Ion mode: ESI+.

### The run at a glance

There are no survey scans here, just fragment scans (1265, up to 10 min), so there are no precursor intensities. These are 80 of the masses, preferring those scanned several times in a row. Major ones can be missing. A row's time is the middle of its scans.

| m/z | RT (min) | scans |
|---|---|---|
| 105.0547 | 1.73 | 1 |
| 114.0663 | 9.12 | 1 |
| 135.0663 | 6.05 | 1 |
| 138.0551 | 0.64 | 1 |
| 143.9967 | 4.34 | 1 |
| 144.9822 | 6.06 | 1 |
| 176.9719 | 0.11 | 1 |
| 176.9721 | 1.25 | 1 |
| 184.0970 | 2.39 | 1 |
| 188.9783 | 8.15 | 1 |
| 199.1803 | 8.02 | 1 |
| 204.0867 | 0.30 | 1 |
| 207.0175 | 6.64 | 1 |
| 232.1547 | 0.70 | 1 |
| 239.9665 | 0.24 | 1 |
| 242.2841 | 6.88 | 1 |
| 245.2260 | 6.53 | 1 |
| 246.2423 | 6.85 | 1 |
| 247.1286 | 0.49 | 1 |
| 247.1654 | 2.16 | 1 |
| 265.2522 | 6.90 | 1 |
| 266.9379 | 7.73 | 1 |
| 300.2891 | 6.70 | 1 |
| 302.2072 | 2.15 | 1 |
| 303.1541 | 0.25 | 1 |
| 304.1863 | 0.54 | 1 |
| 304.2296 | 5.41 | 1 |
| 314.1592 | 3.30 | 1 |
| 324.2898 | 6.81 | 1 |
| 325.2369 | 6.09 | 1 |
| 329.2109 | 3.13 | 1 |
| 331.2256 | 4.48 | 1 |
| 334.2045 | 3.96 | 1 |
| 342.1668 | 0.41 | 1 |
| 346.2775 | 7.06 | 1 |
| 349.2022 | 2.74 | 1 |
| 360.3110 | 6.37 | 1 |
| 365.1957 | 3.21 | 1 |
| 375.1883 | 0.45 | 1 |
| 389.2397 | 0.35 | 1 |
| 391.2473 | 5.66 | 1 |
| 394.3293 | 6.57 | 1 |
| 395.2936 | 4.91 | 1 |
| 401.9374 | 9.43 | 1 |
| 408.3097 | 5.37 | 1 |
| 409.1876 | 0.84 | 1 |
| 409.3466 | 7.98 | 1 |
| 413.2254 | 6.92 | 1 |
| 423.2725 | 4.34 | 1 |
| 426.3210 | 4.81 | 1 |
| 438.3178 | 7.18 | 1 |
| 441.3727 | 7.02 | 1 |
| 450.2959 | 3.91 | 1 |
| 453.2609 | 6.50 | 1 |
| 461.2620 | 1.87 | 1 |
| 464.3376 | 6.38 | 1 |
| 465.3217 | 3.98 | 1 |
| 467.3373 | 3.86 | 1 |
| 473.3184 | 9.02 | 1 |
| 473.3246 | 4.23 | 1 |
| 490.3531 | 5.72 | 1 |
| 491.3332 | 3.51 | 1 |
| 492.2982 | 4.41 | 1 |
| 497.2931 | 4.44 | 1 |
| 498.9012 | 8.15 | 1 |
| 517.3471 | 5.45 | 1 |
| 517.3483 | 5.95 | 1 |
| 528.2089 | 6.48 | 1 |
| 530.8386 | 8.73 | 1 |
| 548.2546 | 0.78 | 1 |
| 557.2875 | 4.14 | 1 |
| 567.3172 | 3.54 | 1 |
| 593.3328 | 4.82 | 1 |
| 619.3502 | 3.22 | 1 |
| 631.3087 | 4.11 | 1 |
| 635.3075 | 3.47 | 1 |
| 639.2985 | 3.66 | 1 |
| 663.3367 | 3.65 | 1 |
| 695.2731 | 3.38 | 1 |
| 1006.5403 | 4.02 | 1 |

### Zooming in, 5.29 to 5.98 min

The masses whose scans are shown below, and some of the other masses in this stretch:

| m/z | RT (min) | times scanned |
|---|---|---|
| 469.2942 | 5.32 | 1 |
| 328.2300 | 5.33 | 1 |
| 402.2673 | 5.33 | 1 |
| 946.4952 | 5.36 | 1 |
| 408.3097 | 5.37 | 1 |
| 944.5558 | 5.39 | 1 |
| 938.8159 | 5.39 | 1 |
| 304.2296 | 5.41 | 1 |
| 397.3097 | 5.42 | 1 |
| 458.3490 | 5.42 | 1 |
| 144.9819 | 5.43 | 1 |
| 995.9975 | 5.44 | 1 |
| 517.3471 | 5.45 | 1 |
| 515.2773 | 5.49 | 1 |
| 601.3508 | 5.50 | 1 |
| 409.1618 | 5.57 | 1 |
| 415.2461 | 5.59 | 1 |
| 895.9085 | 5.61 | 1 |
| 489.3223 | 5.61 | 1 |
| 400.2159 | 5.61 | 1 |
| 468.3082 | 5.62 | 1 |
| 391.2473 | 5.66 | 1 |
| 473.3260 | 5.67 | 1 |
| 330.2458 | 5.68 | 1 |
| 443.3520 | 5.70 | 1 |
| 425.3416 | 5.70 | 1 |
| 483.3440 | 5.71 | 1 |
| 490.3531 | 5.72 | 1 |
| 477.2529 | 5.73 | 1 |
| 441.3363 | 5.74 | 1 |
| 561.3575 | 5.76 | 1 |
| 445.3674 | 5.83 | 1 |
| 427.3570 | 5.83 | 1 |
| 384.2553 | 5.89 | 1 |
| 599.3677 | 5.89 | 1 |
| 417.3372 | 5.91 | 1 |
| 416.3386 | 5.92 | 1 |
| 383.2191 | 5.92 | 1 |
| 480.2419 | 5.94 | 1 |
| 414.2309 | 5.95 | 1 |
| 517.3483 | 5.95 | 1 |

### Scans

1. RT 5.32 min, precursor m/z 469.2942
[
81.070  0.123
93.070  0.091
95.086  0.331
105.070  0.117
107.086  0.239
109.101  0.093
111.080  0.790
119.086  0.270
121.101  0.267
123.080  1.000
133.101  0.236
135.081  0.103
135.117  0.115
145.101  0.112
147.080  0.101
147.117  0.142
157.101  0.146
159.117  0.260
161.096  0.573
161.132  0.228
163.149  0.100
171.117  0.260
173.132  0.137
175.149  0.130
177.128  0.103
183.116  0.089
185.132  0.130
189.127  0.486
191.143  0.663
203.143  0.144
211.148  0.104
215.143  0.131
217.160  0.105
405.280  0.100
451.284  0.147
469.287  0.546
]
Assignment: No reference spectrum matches. Tentative formulas, best first: C29H41O5+ 0.76; C22H46O8P+ 0.17. Assuming C29H41O5+: fragment formulas: 451.284 C29H39O4+, 405.280 C28H37O2+, 217.160 C15H21O+, 215.143 C15H19O+, 211.148 C16H19+, 203.143 C14H19O+, 191.143 C13H19O+, 189.127 C13H17O+, 185.132 C14H17+, 177.128 C12H17O+, 175.149 C13H19+, 173.132 C13H17+, 171.117 C13H15+, 163.149 C12H19+, 161.132 C12H17+, 161.096 C11H13O+, 159.117 C12H15+, 157.101 C12H13+, 147.117 C11H15+, 147.080 C10H11O+, 145.101 C11H13+, 135.117 C10H15+, 135.081 C9H11O+, 133.101 C10H13+, 123.080 C8H11O+, 121.101 C9H13+, 119.086 C9H11+, 111.080 C7H11O+, 109.101 C8H13+, 107.086 C8H11+, 105.070 C8H9+, 95.086 C7H11+, 93.070 C7H9+, 81.070 C6H9+. Losses from the precursor: H2O to 451.284.

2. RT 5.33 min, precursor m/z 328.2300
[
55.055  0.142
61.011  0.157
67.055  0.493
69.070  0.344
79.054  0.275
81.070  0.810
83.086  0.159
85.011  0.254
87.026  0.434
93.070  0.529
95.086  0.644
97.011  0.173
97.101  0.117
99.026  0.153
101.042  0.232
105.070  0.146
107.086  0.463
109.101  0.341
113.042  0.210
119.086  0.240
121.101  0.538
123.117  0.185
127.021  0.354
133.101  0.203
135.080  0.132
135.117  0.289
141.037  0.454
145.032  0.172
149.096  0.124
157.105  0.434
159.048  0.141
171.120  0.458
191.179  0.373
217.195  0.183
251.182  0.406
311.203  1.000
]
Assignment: The ion is C18H34NO2S+.
Fragment ions: m/z 311.203 C18H31O2S+ loss of NH3; m/z 251.182 C16H27S+ loss of C2H7NO2; m/z 217.195 C16H25+; m/z 191.179 C14H23+; m/z 171.120 C10H19S+; m/z 159.048 C7H11O2S+; m/z 157.105 C9H17S+; m/z 149.096 C10H13O+; m/z 145.032 C6H9O2S+; m/z 141.037 C7H9OS+; m/z 135.117 C10H15+; m/z 135.080 C9H11O+; m/z 133.101 C10H13+; m/z 127.021 C6H7OS+; m/z 123.117 C9H15+; m/z 121.101 C9H13+; m/z 119.086 C9H11+; m/z 113.042 C6H9S+; m/z 109.101 C8H13+; m/z 107.086 C8H11+; m/z 105.070 C8H9+; m/z 101.042 C5H9S+; m/z 99.026 C5H7S+; m/z 97.101 C7H13+; m/z 97.011 C5H5S+; m/z 95.086 C7H11+; m/z 93.070 C7H9+; m/z 87.026 C4H7S+; m/z 85.011 C4H5S+; m/z 83.086 C6H11+; m/z 81.070 C6H9+; m/z 79.054 C6H7+; m/z 69.070 C5H9+; m/z 67.055 C5H7+; m/z 61.011 C2H5S+; m/z 55.055 C4H7+

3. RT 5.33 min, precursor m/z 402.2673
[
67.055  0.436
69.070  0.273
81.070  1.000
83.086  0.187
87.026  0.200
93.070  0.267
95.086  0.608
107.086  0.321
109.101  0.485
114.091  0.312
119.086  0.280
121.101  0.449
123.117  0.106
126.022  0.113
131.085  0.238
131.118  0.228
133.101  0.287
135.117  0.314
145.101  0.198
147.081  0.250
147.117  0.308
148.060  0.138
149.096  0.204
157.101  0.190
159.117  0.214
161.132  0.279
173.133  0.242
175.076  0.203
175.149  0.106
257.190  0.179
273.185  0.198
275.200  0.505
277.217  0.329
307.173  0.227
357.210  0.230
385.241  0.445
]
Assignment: Ion formula probably C21H40NO4S+.
Fragment ions: m/z 385.241 C21H37O4S+ loss of NH3; m/z 357.210 C19H33O4S+ loss of C2H7N; m/z 307.173 C18H27O2S+; m/z 277.217 C18H29O2+; m/z 275.200 C18H27O2+; m/z 273.185 C18H25O2+; m/z 257.190 C18H25O+; m/z 175.149 C13H19+; m/z 175.076 C11H11O2+; m/z 173.133 C13H17+; m/z 161.132 C12H17+; m/z 159.117 C12H15+; m/z 157.101 C12H13+; m/z 149.096 C10H13O+; m/z 147.117 C11H15+; m/z 147.081 C10H11O+; m/z 145.101 C11H13+; m/z 135.117 C10H15+; m/z 133.101 C10H13+; m/z 131.085 C10H11+; m/z 123.117 C9H15+; m/z 121.101 C9H13+; m/z 119.086 C9H11+; m/z 109.101 C8H13+; m/z 107.086 C8H11+; m/z 95.086 C7H11+; m/z 93.070 C7H9+; m/z 87.026 C4H7S+; m/z 83.086 C6H11+; m/z 81.070 C6H9+; m/z 69.070 C5H9+; m/z 67.055 C5H7+

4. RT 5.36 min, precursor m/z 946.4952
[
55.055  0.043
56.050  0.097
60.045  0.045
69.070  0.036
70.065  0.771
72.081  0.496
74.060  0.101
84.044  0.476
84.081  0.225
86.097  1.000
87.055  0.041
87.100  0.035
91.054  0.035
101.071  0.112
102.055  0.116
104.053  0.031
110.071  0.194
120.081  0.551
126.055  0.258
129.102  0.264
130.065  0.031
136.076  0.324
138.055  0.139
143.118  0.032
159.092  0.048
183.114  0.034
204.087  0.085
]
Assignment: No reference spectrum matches. No confident formula. Small ions: 136.076 C8H10NO+, 129.102 C6H13N2O+, 126.055 C6H8NO2+, 120.081 C8H10N+, 110.071 C5H8N3+, 102.055 C4H8NO2+, 101.071 C4H9N2O+, 86.097 C5H12N+, 84.081 C5H10N+, 84.044 C4H6NO+, 74.060 C3H8NO+, 72.081 C4H10N+, 70.065 C4H8N+, 56.050 C3H6N+. Commonly read as 136.076 (tyrosine immonium), 120.081 (phenylalanine immonium), 110.071 (histidine immonium), though other structures fit.

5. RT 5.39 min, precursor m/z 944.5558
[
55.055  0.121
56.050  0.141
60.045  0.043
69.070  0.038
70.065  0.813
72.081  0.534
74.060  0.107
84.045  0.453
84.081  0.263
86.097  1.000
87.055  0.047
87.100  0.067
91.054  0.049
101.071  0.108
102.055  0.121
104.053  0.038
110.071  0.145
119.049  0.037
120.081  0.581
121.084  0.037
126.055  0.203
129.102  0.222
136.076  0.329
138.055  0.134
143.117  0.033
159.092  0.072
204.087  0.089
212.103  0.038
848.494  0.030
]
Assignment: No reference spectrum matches. No confident formula. Small ions: 159.092 C10H11N2+, 138.055 C7H8NO2+, 136.076 C8H10NO+, 129.102 C6H13N2O+, 120.081 C8H10N+, 110.071 C5H8N3+, 102.055 C4H8NO2+, 101.071 C4H9N2O+, 86.097 C5H12N+, 84.081 C5H10N+, 84.045 C4H6NO+, 74.060 C3H8NO+, 72.081 C4H10N+, 70.065 C4H8N+, 56.050 C3H6N+, 55.055 C4H7+. Commonly read as 136.076 (tyrosine immonium), 120.081 (phenylalanine immonium), 86.097 (leucine or isoleucine immonium), though other structures fit.

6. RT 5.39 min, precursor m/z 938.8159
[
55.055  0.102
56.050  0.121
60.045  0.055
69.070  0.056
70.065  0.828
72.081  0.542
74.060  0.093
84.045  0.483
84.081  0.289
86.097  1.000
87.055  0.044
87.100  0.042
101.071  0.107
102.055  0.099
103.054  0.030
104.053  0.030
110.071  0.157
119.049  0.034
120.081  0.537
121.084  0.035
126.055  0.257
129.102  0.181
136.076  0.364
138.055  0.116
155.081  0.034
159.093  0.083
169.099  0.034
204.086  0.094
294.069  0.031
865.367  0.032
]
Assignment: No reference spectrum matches. No confident formula. Small ions: 138.055 C7H8NO2+, 136.076 C8H10NO+, 129.102 C6H13N2O+, 120.081 C8H10N+, 110.071 C5H8N3+, 102.055 C4H8NO2+, 101.071 C4H9N2O+, 86.097 C5H12N+, 84.081 C5H10N+, 84.045 C4H6NO+, 74.060 C3H8NO+, 72.081 C4H10N+, 70.065 C4H8N+, 69.070 C5H9+, 60.045 C2H6NO+, 56.050 C3H6N+, 55.055 C4H7+. Commonly read as 136.076 (tyrosine immonium), 120.081 (phenylalanine immonium), 110.071 (histidine immonium), though other structures fit.

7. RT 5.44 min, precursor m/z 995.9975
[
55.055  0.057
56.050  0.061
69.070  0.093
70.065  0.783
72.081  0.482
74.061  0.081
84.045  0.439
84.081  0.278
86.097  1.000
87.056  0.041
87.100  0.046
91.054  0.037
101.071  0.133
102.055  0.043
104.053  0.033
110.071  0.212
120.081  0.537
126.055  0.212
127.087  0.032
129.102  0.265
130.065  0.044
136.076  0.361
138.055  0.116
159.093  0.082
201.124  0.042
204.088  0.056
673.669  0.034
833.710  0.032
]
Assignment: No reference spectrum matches. No confident formula. Small ions: 136.076 C8H10NO+, 129.102 C6H13N2O+, 120.081 C8H10N+, 110.071 C5H8N3+, 101.071 C4H9N2O+, 86.097 C5H12N+, 84.081 C5H10N+, 84.045 C4H6NO+, 74.061 C3H8NO+, 72.081 C4H10N+, 70.065 C4H8N+, 69.070 C5H9+, 56.050 C3H6N+, 55.055 C4H7+. Commonly read as 136.076 (tyrosine immonium), 120.081 (phenylalanine immonium), 110.071 (histidine immonium), though other structures fit.

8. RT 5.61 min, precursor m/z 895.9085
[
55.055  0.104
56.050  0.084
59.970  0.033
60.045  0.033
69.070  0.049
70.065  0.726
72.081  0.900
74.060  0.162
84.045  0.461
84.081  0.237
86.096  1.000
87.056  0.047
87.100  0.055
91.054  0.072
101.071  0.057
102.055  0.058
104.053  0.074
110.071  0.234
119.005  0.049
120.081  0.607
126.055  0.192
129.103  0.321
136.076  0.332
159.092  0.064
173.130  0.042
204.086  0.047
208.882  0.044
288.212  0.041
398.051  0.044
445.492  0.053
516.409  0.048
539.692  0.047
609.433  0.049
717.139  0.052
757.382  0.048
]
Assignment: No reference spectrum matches. No confident formula. Small ions: 159.092 C10H11N2+, 136.076 C8H10NO+, 129.103 C6H13N2O+, 126.055 C6H8NO2+, 120.081 C8H10N+, 110.071 C5H8N3+, 102.055 C4H8NO2+, 101.071 C4H9N2O+, 91.054 C7H7+, 86.096 C5H12N+, 84.081 C5H10N+, 84.045 C4H6NO+, 74.060 C3H8NO+, 72.081 C4H10N+, 70.065 C4H8N+, 56.050 C3H6N+, 55.055 C4H7+. Commonly read as 136.076 (tyrosine immonium), 120.081 (phenylalanine immonium), 110.071 (histidine immonium), though other structures fit.

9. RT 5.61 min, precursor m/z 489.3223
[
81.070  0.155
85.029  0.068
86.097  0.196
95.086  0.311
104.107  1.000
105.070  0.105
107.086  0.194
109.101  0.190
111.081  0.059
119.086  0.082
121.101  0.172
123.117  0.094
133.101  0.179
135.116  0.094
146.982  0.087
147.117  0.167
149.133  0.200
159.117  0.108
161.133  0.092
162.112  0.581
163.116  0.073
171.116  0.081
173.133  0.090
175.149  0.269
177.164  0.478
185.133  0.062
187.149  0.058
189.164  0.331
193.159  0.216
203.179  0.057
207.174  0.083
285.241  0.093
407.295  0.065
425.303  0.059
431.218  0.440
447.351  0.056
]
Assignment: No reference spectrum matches. No confident formula. Small ions: 173.133 C13H17+, 161.133 C12H17+, 159.117 C12H15+, 149.133 C11H17+, 147.117 C11H15+, 135.116 C10H15+, 133.101 C10H13+, 123.117 C9H15+, 121.101 C9H13+, 119.086 C9H11+, 111.081 C7H11O+, 109.101 C8H13+, 107.086 C8H11+, 105.070 C8H9+, 104.107 C5H14NO+, 95.086 C7H11+, 86.097 C5H12N+, 85.029 C4H5O2+, 81.070 C6H9+. Commonly read as 104.107 (choline), 86.097 (leucine or isoleucine immonium), though other structures fit.

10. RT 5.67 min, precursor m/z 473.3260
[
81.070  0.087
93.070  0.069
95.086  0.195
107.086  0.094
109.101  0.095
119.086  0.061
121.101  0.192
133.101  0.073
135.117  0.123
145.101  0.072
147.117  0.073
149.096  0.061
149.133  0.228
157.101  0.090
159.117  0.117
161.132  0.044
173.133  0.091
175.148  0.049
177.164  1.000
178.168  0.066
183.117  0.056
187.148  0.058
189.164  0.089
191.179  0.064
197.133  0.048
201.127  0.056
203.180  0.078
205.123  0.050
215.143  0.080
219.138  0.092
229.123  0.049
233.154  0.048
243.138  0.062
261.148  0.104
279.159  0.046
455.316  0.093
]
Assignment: The ion is C29H45O5+.
Fragment ions: m/z 455.316 C29H43O4+ loss of H2O; m/z 279.159 C16H23O4+; m/z 261.148 C16H21O3+; m/z 243.138 C16H19O2+; m/z 233.154 C15H21O2+; m/z 229.123 C15H17O2+; m/z 219.138 C14H19O2+; m/z 215.143 C15H19O+; m/z 205.123 C13H17O2+; m/z 203.180 C15H23+; m/z 201.127 C14H17O+; m/z 197.133 C15H17+; m/z 191.179 C14H23+; m/z 189.164 C14H21+; m/z 187.148 C14H19+; m/z 183.117 C14H15+; m/z 177.164 C13H21+; m/z 175.148 C13H19+; m/z 173.133 C13H17+; m/z 161.132 C12H17+; m/z 159.117 C12H15+; m/z 157.101 C12H13+; m/z 149.133 C11H17+; m/z 149.096 C10H13O+; m/z 147.117 C11H15+; m/z 145.101 C11H13+; m/z 135.117 C10H15+; m/z 133.101 C10H13+; m/z 121.101 C9H13+; m/z 119.086 C9H11+; m/z 109.101 C8H13+; m/z 107.086 C8H11+; m/z 95.086 C7H11+; m/z 93.070 C7H9+; m/z 81.070 C6H9+

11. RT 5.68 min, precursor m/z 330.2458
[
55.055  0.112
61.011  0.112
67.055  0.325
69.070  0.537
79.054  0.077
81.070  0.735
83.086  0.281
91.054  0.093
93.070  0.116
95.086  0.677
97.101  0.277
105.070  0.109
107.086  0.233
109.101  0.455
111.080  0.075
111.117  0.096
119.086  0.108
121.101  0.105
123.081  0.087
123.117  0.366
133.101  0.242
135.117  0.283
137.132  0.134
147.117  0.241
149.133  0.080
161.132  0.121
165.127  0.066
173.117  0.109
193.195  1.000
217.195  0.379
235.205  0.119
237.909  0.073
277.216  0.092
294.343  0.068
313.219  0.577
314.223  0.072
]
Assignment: Formula C18H35NO2S ([M+H]+), rings plus double bonds: 2. No structure assigned.
Fragment ions: m/z 313.219 C18H33O2S+ loss of NH3; m/z 235.205 C16H27O+; m/z 217.195 C16H25+; m/z 193.195 C14H25+; m/z 165.127 C11H17O+; m/z 161.132 C12H17+; m/z 149.133 C11H17+; m/z 147.117 C11H15+; m/z 137.132 C10H17+; m/z 135.117 C10H15+; m/z 133.101 C10H13+; m/z 123.117 C9H15+; m/z 123.081 C8H11O+; m/z 121.101 C9H13+; m/z 119.086 C9H11+; m/z 111.117 C8H15+; m/z 111.080 C7H11O+; m/z 109.101 C8H13+; m/z 107.086 C8H11+; m/z 105.070 C8H9+; m/z 97.101 C7H13+; m/z 95.086 C7H11+; m/z 93.070 C7H9+; m/z 91.054 C7H7+; m/z 83.086 C6H11+; m/z 81.070 C6H9+; m/z 79.054 C6H7+; m/z 69.070 C5H9+; m/z 67.055 C5H7+; m/z 61.011 C2H5S+; m/z 55.055 C4H7+

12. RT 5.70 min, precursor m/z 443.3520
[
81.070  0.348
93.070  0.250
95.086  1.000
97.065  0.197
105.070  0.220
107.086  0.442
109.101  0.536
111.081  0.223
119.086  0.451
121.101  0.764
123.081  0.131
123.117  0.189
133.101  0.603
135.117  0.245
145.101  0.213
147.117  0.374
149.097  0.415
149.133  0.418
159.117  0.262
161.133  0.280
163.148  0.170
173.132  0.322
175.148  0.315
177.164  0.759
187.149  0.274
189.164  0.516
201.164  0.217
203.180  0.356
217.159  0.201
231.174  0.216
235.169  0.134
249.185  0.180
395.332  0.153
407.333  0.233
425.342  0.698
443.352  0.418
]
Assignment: Level 3: related to the [M+H]+ ion of Soyaspongenol C, CC1(C)C=CC2(C)CCC3(C)C(=CCC4C5(C)CCC(O)C(C)(CO)C5CCC43C)C2C1, with +O -CH2 (+1.9793 Da). Ion C29H47O3+, neutral C29H46O3. Treat the relationship as a lead only.
Fragment ions: m/z 443.352 C29H47O3+ precursor; m/z 425.342 C29H45O2+ loss of H2O; m/z 249.185 C16H25O2+; m/z 235.169 C15H23O2+; m/z 231.174 C16H23O+; m/z 217.159 C15H21O+; m/z 203.180 C15H23+; m/z 201.164 C15H21+; m/z 189.164 C14H21+; m/z 187.149 C14H19+; m/z 177.164 C13H21+; m/z 175.148 C13H19+; m/z 173.132 C13H17+; m/z 163.148 C12H19+; m/z 161.133 C12H17+; m/z 159.117 C12H15+; m/z 149.133 C11H17+; m/z 149.097 C10H13O+; m/z 147.117 C11H15+; m/z 145.101 C11H13+; m/z 135.117 C10H15+; m/z 133.101 C10H13+; m/z 123.117 C9H15+; m/z 123.081 C8H11O+; m/z 121.101 C9H13+; m/z 119.086 C9H11+; m/z 111.081 C7H11O+; m/z 109.101 C8H13+; m/z 107.086 C8H11+; m/z 105.070 C8H9+; m/z 97.065 C6H9O+; m/z 95.086 C7H11+; m/z 93.070 C7H9+; m/z 81.070 C6H9+

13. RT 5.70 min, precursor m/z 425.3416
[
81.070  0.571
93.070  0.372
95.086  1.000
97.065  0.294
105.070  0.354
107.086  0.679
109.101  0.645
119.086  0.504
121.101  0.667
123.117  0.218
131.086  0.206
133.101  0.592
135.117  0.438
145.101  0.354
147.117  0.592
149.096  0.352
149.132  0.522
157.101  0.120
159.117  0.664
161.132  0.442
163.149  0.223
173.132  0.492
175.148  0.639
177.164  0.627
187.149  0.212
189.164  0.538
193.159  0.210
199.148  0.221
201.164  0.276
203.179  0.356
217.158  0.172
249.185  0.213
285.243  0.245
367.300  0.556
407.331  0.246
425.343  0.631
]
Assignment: Comes out with scan 12, and the two masses fit one molecule, C29H46O3, as [M+H]+ there and [M+H-H2O]+ here. So this ion is probably C29H45O2+.
Fragment ions: m/z 425.343 C29H45O2+ precursor; m/z 407.331 C29H43O+ loss of H2O; m/z 367.300 C26H39O+ loss of C3H6O; m/z 249.185 C16H25O2+; m/z 217.158 C15H21O+; m/z 203.179 C15H23+; m/z 201.164 C15H21+; m/z 199.148 C15H19+; m/z 193.159 C13H21O+; m/z 189.164 C14H21+; m/z 187.149 C14H19+; m/z 177.164 C13H21+; m/z 175.148 C13H19+; m/z 173.132 C13H17+; m/z 163.149 C12H19+; m/z 161.132 C12H17+; m/z 159.117 C12H15+; m/z 157.101 C12H13+; m/z 149.132 C11H17+; m/z 149.096 C10H13O+; m/z 147.117 C11H15+; m/z 145.101 C11H13+; m/z 135.117 C10H15+; m/z 133.101 C10H13+; m/z 131.086 C10H11+; m/z 123.117 C9H15+; m/z 121.101 C9H13+; m/z 119.086 C9H11+; m/z 109.101 C8H13+; m/z 107.086 C8H11+; m/z 105.070 C8H9+; m/z 97.065 C6H9O+; m/z 95.086 C7H11+; m/z 93.070 C7H9+; m/z 81.070 C6H9+

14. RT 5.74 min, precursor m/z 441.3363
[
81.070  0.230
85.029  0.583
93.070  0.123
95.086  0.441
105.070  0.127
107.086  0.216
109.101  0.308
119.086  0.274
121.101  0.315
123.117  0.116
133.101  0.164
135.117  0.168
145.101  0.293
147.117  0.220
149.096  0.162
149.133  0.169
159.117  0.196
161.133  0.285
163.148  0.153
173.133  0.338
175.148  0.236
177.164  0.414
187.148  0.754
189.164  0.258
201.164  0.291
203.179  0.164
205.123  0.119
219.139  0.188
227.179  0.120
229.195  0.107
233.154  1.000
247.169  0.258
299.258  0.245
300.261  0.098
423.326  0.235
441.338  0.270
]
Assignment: Level 3: related to the [M+H-2H2O]+ ion of Obeticholic acid, CCC1C(O)C2C3CCC(C(C)CCC(=O)O)C3(C)CCC2C2(C)CCC(O)CC12, with +C3H4O (+56.0262 Da). Ion formula C29H45O3+. The link is tentative.
Fragment ions: m/z 441.338 C29H45O3+ precursor; m/z 247.169 C16H23O2+; m/z 233.154 C15H21O2+; m/z 229.195 C17H25+; m/z 219.139 C14H19O2+; m/z 205.123 C13H17O2+; m/z 203.179 C15H23+; m/z 201.164 C15H21+; m/z 189.164 C14H21+; m/z 187.148 C14H19+; m/z 177.164 C13H21+; m/z 175.148 C13H19+; m/z 173.133 C13H17+; m/z 163.148 C12H19+; m/z 161.133 C12H17+; m/z 159.117 C12H15+; m/z 149.133 C11H17+; m/z 149.096 C10H13O+; m/z 147.117 C11H15+; m/z 145.101 C11H13+; m/z 135.117 C10H15+; m/z 133.101 C10H13+; m/z 123.117 C9H15+; m/z 121.101 C9H13+; m/z 119.086 C9H11+; m/z 109.101 C8H13+; m/z 107.086 C8H11+; m/z 105.070 C8H9+; m/z 95.086 C7H11+; m/z 93.070 C7H9+; m/z 81.070 C6H9+

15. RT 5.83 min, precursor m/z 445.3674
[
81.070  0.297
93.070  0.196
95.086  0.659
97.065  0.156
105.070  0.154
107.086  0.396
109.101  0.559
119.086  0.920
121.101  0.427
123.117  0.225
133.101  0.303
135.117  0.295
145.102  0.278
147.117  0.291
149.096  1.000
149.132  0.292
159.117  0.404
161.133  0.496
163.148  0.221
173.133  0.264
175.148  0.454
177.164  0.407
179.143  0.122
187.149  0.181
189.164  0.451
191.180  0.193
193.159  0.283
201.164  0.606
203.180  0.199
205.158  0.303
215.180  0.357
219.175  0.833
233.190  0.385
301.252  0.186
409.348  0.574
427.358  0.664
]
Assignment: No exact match. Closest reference: Panaxadiol, CC1(C)CCCC(C)(C2CCC3(C)C2C(O)CC2C4(C)CCC(O)C(C)(C)C4CCC23C)O1 ([M+H-H2O]+ 443.3884), shifted by +1.9793 (+O -CH2). Ion formula C29H49O3+. Treat the relationship as a lead only.
Fragment ions: m/z 427.358 C29H47O2+ loss of H2O; m/z 409.348 C29H45O+ loss of 2 H2O; m/z 219.175 C15H23O+; m/z 215.180 C16H23+; m/z 205.158 C14H21O+; m/z 203.180 C15H23+; m/z 201.164 C15H21+; m/z 193.159 C13H21O+; m/z 191.180 C14H23+; m/z 189.164 C14H21+; m/z 187.149 C14H19+; m/z 179.143 C12H19O+; m/z 177.164 C13H21+; m/z 175.148 C13H19+; m/z 173.133 C13H17+; m/z 163.148 C12H19+; m/z 161.133 C12H17+; m/z 159.117 C12H15+; m/z 149.132 C11H17+; m/z 149.096 C10H13O+; m/z 147.117 C11H15+; m/z 135.117 C10H15+; m/z 133.101 C10H13+; m/z 123.117 C9H15+; m/z 121.101 C9H13+; m/z 119.086 C9H11+; m/z 109.101 C8H13+; m/z 107.086 C8H11+; m/z 105.070 C8H9+; m/z 97.065 C6H9O+; m/z 95.086 C7H11+; m/z 93.070 C7H9+; m/z 81.070 C6H9+

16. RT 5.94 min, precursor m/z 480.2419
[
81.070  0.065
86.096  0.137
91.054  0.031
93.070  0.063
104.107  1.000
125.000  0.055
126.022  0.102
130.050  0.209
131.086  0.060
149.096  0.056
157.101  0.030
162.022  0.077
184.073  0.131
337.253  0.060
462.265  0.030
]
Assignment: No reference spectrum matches. Tentative formulas, best first: C25H38NO6S+ 0.78. Assuming C25H38NO6S+: assigned ions: 337.253 C24H33O+, 162.022 C5H8NO3S+, 149.096 C10H13O+, 131.086 C10H11+, 130.050 C5H8NO3+, 126.022 C2H8NO3S+, 104.107 C5H14NO+, 93.070 C7H9+, 86.096 C5H12N+, 81.070 C6H9+.

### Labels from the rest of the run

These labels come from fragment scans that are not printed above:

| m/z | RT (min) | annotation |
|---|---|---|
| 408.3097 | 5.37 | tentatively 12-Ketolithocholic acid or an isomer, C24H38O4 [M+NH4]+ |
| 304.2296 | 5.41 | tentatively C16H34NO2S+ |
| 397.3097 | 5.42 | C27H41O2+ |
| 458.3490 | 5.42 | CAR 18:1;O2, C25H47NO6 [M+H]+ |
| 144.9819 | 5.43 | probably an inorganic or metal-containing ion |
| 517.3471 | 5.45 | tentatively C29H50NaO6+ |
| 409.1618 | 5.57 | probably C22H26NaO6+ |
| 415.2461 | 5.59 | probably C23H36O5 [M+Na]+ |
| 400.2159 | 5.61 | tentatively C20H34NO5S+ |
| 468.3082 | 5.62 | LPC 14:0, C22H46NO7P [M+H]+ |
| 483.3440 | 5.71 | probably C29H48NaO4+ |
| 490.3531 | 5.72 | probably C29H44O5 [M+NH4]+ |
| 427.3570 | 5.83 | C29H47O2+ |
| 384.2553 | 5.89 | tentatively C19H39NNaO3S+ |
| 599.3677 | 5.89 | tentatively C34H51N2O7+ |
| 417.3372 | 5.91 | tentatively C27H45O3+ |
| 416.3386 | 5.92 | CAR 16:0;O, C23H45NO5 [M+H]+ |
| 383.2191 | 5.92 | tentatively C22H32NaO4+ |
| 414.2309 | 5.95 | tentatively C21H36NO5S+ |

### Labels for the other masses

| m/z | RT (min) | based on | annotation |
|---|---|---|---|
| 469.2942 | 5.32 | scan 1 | no label |
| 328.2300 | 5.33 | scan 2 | C18H34NO2S+ |
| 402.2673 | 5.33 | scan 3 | tentatively C21H40NO4S+ |
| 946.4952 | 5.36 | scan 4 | no label |
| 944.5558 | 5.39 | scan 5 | no label |
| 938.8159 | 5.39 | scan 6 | no label |
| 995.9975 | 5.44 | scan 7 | no label |
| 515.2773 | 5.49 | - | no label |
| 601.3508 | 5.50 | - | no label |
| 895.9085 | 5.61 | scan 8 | no label |
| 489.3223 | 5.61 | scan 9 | no label |
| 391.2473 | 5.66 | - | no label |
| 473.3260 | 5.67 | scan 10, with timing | probably [M+H]+ of the molecule that gives 490.3531 (C29H44O5) |
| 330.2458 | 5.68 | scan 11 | probably C18H35NO2S [M+H]+ |
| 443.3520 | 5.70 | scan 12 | probably C29H46O3 [M+H]+ |
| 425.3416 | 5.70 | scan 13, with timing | probably [M+H-H2O]+ of the molecule that gives 443.3520 (C29H46O3) |
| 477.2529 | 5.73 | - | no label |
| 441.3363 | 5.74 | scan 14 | C29H45O3+ |
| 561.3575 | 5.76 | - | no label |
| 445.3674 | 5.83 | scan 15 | C29H49O3+ |
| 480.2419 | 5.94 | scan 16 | no label |
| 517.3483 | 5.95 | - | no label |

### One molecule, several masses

- At 5.70 min, 2 masses probably come from one molecule, C29H46O3: 443.3520 [M+H]+ and 425.3416 [M+H-H2O]+.
- At 5.72 min, 2 masses probably come from one molecule, C29H44O5: 490.3531 [M+NH4]+ and 473.3260 [M+H]+.